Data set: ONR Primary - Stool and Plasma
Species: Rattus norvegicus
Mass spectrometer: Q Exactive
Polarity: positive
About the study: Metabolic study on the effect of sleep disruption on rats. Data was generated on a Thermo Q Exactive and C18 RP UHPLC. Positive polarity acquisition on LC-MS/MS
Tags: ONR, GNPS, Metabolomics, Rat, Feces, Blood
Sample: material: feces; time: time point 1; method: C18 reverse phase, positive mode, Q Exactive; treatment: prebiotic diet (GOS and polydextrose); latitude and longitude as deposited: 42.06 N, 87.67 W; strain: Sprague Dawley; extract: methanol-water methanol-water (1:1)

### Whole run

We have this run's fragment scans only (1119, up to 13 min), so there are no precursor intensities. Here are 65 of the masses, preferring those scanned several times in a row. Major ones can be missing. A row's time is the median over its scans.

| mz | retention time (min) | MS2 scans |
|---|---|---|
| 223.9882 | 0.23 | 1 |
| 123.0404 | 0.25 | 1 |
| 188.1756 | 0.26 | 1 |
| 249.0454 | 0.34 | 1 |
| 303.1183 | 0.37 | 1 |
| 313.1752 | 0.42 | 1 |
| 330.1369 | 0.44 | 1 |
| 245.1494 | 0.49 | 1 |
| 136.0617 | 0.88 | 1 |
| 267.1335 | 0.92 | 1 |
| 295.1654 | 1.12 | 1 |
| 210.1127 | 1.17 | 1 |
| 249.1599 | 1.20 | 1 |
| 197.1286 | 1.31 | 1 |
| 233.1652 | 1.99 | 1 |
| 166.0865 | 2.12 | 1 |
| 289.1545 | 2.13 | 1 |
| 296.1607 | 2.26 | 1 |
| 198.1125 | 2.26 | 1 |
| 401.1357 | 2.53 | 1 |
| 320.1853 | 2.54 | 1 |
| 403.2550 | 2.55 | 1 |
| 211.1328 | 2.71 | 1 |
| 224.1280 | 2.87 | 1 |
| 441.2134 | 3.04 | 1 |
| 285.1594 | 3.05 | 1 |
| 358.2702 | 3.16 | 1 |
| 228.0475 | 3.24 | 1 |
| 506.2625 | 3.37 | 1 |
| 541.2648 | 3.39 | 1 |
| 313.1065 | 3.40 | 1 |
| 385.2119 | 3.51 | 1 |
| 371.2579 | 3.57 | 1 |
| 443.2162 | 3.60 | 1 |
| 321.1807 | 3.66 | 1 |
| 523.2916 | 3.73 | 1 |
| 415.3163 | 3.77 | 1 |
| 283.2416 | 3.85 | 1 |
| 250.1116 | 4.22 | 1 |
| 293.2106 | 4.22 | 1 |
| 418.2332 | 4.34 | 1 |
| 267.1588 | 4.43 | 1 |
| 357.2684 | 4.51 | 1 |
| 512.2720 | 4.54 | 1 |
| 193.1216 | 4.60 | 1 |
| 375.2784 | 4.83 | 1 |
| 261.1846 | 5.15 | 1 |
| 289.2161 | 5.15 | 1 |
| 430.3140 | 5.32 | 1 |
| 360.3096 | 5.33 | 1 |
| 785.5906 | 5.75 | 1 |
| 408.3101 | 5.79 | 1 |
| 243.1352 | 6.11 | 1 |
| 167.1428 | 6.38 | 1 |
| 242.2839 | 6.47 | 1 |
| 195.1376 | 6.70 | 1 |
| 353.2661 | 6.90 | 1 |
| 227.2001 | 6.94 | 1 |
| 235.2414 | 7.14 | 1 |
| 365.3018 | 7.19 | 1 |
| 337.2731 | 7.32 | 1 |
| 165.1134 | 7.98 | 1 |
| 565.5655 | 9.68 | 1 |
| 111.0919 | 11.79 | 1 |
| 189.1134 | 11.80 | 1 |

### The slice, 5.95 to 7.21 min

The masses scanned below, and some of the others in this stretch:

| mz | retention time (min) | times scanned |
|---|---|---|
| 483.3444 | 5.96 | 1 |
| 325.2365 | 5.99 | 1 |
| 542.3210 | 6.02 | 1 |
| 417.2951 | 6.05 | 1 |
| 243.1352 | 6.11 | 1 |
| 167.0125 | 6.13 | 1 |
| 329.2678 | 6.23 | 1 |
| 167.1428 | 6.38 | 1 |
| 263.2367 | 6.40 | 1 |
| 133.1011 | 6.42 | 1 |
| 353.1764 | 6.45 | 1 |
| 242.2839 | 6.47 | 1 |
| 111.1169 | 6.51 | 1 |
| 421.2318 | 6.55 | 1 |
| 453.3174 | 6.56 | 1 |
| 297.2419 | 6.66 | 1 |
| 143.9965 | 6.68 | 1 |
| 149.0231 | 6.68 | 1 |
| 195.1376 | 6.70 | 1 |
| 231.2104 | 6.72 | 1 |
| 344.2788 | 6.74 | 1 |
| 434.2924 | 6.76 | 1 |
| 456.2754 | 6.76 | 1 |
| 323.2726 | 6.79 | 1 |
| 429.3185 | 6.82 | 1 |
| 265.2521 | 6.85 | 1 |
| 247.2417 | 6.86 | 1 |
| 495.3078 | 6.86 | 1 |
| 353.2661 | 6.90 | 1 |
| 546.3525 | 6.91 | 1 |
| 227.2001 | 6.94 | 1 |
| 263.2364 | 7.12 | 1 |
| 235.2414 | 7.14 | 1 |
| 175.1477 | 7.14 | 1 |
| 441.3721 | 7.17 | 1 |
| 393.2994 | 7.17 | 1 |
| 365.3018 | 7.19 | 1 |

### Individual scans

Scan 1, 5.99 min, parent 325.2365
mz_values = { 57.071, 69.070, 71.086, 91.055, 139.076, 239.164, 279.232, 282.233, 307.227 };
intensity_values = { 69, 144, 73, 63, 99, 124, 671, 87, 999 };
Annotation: Ion C19H33O4+, likely [M+H]+ of C19H32O4; structure open. Estimated probability 0.96.
Fragment ions: 57.071 C4H9+; 69.070 C5H9+; 71.086 C5H11+; 91.055 C7H7+; 139.076 C8H11O2+; 239.164 C14H23O3+ (loss of C5H10O); 279.232 C18H31O2+ (loss of CH2O2); 307.227 C19H31O3+ (loss of H2O)

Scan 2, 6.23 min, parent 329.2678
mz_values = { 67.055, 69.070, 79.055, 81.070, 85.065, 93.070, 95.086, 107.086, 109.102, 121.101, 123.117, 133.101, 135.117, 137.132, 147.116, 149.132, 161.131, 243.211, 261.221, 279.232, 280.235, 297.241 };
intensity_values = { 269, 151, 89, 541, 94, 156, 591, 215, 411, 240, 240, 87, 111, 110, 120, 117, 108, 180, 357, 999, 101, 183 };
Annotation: Ion C19H37O4+, likely [M+H]+ of C19H36O4; structure open. Estimated probability 0.85.
Fragment ions: 67.055 C5H7+; 69.070 C5H9+; 79.055 C6H7+; 81.070 C6H9+; 85.065 C5H9O+; 93.070 C7H9+; 95.086 C7H11+; 107.086 C8H11+; 109.102 C8H13+; 121.101 C9H13+; 123.117 C9H15+; 133.101 C10H13+; 135.117 C10H15+; 137.132 C10H17+; 147.116 C11H15+; 149.132 C11H17+; 243.211 C18H27+; 261.221 C18H29O+; 279.232 C18H31O2+

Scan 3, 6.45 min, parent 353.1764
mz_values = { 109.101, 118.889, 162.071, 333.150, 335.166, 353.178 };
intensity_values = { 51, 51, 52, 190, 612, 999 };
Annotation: Formula C20H21FN4O ([M+H]+), rings plus double bonds: 12. No structure assigned.
Fragment ions: 109.101 C8H13+; 162.071 C10H9FN+; 335.166 C20H20FN4+ (loss of H2O); 353.178 C20H22FN4O+ precursor

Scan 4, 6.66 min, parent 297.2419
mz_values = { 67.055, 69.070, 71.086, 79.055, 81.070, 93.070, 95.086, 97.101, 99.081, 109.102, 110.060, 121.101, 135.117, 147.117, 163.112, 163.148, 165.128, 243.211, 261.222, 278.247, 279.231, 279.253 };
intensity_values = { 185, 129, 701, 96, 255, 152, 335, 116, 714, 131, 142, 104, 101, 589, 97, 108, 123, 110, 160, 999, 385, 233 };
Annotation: Composition C18H33O3+; not identified further. Estimated probability 1.00.
Fragment ions: 67.055 C5H7+; 69.070 C5H9+; 71.086 C5H11+; 79.055 C6H7+; 81.070 C6H9+; 93.070 C7H9+; 95.086 C7H11+; 97.101 C7H13+; 99.081 C6H11O+; 109.102 C8H13+; 121.101 C9H13+; 135.117 C10H15+; 147.117 C11H15+; 163.112 C11H15O+; 163.148 C12H19+; 165.128 C11H17O+; 243.211 C18H27+ (loss of 3 H2O); 261.222 C18H29O+ (loss of 2 H2O)

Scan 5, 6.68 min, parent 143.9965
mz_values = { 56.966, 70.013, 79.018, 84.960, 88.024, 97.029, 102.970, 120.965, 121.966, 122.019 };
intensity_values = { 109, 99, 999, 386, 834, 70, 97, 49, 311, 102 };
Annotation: Small ions: 97.029 C5H5O2+, 79.018 C5H3O+. Formula: undetermined. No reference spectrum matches.

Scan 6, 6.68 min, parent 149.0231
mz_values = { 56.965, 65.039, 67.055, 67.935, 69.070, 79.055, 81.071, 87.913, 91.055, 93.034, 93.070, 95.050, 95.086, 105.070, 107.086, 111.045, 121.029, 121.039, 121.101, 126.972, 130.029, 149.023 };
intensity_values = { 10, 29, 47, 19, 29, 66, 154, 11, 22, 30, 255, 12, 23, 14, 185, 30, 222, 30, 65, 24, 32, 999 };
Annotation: Composition C8H5O3+; not identified further.

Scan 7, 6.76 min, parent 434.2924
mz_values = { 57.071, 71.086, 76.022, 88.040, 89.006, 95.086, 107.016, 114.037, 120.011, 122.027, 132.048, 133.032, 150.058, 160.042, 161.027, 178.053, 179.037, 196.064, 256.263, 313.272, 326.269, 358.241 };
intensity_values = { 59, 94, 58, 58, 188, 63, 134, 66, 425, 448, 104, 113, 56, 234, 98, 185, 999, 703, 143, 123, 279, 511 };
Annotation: Tentatively CCCCCCCCCCCCCCCC(=O)NC(CSCC(O)CO)C(=O)O or a related isomer (C22H43NO5S, [M+H]+). Estimated probability 0.51. Likely class: Carboxylic acids and derivatives.
Fragment ions: 57.071 C4H9+; 71.086 C5H11+; 76.022 C2H6NS+; 88.040 C3H6NO2+; 89.006 C3H5OS+; 95.086 C7H11+; 107.016 C3H7O2S+; 114.037 C5H8NS+; 120.011 C3H6NO2S+; 122.027 C3H8NO2S+; 132.048 C5H10NOS+; 133.032 C5H9O2S+; 150.058 C5H12NO2S+; 160.042 C6H10NO2S+; 161.027 C6H9O3S+; 178.053 C6H12NO3S+; 179.037 C6H11O4S+; 196.064 C6H14NO4S+; 256.263 C16H34NO+; 326.269 C19H36NO3+; 358.241 C19H36NO3S+ (loss of C3H8O2)

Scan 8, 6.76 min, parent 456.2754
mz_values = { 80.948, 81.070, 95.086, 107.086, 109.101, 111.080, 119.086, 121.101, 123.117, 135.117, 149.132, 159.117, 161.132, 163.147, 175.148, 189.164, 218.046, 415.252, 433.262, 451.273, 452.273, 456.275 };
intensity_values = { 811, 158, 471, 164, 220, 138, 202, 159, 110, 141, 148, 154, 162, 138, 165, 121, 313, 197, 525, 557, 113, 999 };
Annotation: Comes out with scan 7, and the two masses fit one molecule, C22H43NO5S, as [M+H]+ there and [M+Na]+ here. That would make the ion C22H43NNaO5S+.
Fragment ions: 81.070 C6H9+; 95.086 C7H11+; 107.086 C8H11+; 109.101 C8H13+; 111.080 C7H11O+; 119.086 C9H11+; 121.101 C9H13+; 123.117 C9H15+; 135.117 C10H15+; 149.132 C11H17+; 159.117 C12H15+; 161.132 C12H17+; 163.147 C12H19+; 175.148 C13H19+; 189.164 C14H21+; 415.252 C22H39O5S+; 456.275 C22H43NNaO5S+ precursor

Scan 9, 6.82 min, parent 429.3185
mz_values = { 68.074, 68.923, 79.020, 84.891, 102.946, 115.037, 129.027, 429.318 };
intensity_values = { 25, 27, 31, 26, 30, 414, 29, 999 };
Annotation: Ion formula probably C22H46NaO6+. This scan alone may not settle the call. Estimated probability 0.89.
Fragment ions: 115.037 C3H8NaO3+; 429.318 C22H46NaO6+ precursor

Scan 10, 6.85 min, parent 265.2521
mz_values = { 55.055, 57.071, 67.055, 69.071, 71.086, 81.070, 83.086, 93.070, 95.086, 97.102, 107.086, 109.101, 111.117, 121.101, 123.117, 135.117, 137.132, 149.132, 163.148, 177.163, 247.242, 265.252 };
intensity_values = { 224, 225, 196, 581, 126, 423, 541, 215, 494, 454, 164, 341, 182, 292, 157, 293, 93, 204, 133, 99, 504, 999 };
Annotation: FA 18:1, C18H34O2, [M+H-H2O]+ (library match). The chain is known only by its carbons and double bonds. Belongs to fatty acid.
Fragment ions: 55.055 C4H7+; 57.071 C4H9+; 67.055 C5H7+; 69.071 C5H9+; 71.086 C5H11+; 81.070 C6H9+; 83.086 C6H11+; 93.070 C7H9+; 95.086 C7H11+; 97.102 C7H13+; 107.086 C8H11+; 109.101 C8H13+; 111.117 C8H15+; 121.101 C9H13+; 123.117 C9H15+; 135.117 C10H15+; 137.132 C10H17+; 149.132 C11H17+; 163.148 C12H19+; 177.163 C13H21+ (loss of C5H12O); 247.242 C18H31+ (loss of H2O); 265.252 C18H33O+ precursor

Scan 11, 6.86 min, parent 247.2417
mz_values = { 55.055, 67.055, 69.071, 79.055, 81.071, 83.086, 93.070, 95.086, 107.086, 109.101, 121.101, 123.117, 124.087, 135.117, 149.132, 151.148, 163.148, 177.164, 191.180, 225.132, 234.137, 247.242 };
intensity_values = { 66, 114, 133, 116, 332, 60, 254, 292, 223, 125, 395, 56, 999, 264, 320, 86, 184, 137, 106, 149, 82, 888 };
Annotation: Comes out with scan 10, and the two masses fit one molecule, C18H34O2, as [M+H-H2O]+ there and [M+H-2H2O]+ here. So this ion is probably C18H31+.
Ranked candidates: octadeca-7,9,12-trien-6-ol, CCCCCC=CCC=CC=CC(O)CCCCC as [M+H-H2O]+ 16%; octadeca-9,12,15-trien-8-ol, CCC=CCC=CCC=CC(O)CCCCCCC as [M+H-H2O]+ 8%; octadeca-3,6,9,12-tetraene, CCC=CCC=CCC=CCC=CCCCCC as [M+H]+ 6%; other 70%
Fragment ions: 55.055 C4H7+; 67.055 C5H7+; 69.071 C5H9+; 79.055 C6H7+; 81.071 C6H9+; 83.086 C6H11+; 93.070 C7H9+; 95.086 C7H11+; 107.086 C8H11+; 109.101 C8H13+; 121.101 C9H13+; 123.117 C9H15+; 135.117 C10H15+; 149.132 C11H17+ (loss of C7H14); 151.148 C11H19+ (loss of C7H12); 163.148 C12H19+ (loss of C6H12); 177.164 C13H21+ (loss of C5H10); 191.180 C14H23+ (loss of C4H8); 247.242 C18H31+ precursor

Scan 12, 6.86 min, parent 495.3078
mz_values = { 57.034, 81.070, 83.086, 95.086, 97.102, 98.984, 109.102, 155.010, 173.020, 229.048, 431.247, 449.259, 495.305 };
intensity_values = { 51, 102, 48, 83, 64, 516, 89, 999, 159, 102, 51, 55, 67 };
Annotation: Ion C24H48O8P+, likely [M+H]+ of C24H47O8P; structure open. Estimated probability 0.99. Likely class: Glycerophospholipids.
Fragment ions: 57.034 C3H5O+; 81.070 C6H9+; 83.086 C6H11+; 95.086 C7H11+; 97.102 C7H13+; 98.984 H4O4P+; 109.102 C8H13+; 155.010 C3H8O5P+; 173.020 C3H10O6P+; 229.048 C6H14O7P+; 495.305 C24H48O8P+ precursor

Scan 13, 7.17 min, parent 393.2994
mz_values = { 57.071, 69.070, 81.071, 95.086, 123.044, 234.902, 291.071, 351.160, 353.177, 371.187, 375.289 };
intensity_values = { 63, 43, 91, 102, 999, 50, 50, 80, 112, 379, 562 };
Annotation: Ion C24H41O4+, likely [M+H]+ of C24H40O4; structure open. Estimated probability 0.94.
Ranked candidates for C24H40O4 [M+H]+: O=C(O)CCCCCCCCCCCCCCCCCc1cc(O)cc(O)c1 (in silico) 7%; Dihydromerulinic acid A, CCCCCCCCCCCCCCCCCc1cc(O)cc(O)c1C(=O)O 6%; 18-(2,6-dihydroxyphenyl)octadecanoic acid, O=C(O)CCCCCCCCCCCCCCCCCc1c(O)cccc1O 3%; other 84%
Fragment ions: 57.071 C4H9+; 69.070 C5H9+; 81.071 C6H9+; 95.086 C7H11+; 123.044 C7H7O2+; 375.289 C24H39O3+ (loss of H2O)

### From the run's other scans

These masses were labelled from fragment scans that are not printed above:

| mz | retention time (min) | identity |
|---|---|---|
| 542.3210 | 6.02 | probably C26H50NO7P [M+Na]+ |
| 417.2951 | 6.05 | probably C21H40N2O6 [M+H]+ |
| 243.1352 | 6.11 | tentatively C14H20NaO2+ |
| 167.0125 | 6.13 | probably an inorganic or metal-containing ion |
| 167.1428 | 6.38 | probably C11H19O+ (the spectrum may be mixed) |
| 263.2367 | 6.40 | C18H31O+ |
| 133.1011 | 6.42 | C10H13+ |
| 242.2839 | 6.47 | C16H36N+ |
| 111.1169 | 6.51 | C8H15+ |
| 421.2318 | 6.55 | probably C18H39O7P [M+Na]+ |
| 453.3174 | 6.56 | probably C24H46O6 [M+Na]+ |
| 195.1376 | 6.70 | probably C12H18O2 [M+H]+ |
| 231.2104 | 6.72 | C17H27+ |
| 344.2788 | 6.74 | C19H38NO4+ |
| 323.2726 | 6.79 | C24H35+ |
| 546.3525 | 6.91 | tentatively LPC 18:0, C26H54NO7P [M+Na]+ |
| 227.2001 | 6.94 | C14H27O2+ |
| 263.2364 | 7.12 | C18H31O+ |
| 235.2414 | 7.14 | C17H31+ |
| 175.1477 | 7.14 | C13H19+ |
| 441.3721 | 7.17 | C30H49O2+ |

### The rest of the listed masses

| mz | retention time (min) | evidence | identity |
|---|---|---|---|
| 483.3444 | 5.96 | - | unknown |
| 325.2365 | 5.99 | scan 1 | probably C19H32O4 [M+H]+ |
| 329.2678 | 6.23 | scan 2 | probably C19H36O4 [M+H]+ |
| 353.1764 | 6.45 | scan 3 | probably C20H21FN4O [M+H]+ |
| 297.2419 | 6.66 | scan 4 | C18H33O3+ |
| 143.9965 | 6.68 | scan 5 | unknown |
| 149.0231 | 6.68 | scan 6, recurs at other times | probably C8H5O3+ (perhaps background, or a peak's tail) |
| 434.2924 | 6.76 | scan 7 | tentatively CCCCCCCCCCCCCCCC(=O)NC(CSCC(O)CO)C(=O)O or an isomer, C22H43NO5S [M+H]+ |
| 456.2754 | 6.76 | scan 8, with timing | probably [M+Na]+ of the molecule that gives 434.2924 (tentatively CCCCCCCCCCCCCCCC(=O)NC(CSCC(O)CO)C(=O)O or an isomer) |
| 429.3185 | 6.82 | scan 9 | tentatively C22H46NaO6+ |
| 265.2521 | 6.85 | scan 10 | putatively FA 18:1, C18H34O2 [M+H-H2O]+ |
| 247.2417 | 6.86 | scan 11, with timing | probably [M+H-2H2O]+ of the molecule that gives 265.2521 (putatively FA 18:1) |
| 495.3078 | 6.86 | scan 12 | probably C24H47O8P [M+H]+ |
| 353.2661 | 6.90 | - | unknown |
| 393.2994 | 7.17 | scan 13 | probably C24H40O4 [M+H]+ |
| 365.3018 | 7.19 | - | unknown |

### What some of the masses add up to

- At 6.76 min, 2 masses probably come from one molecule, tentatively CCCCCCCCCCCCCCCC(=O)NC(CSCC(O)CO)C(=O)O or an isomer (C22H43NO5S): 434.2924 [M+H]+ and 456.2754 [M+Na]+.
- At 6.85 min, 2 masses probably come from one molecule, putatively FA 18:1 (C18H34O2): 265.2521 [M+H-H2O]+ and 247.2417 [M+H-2H2O]+.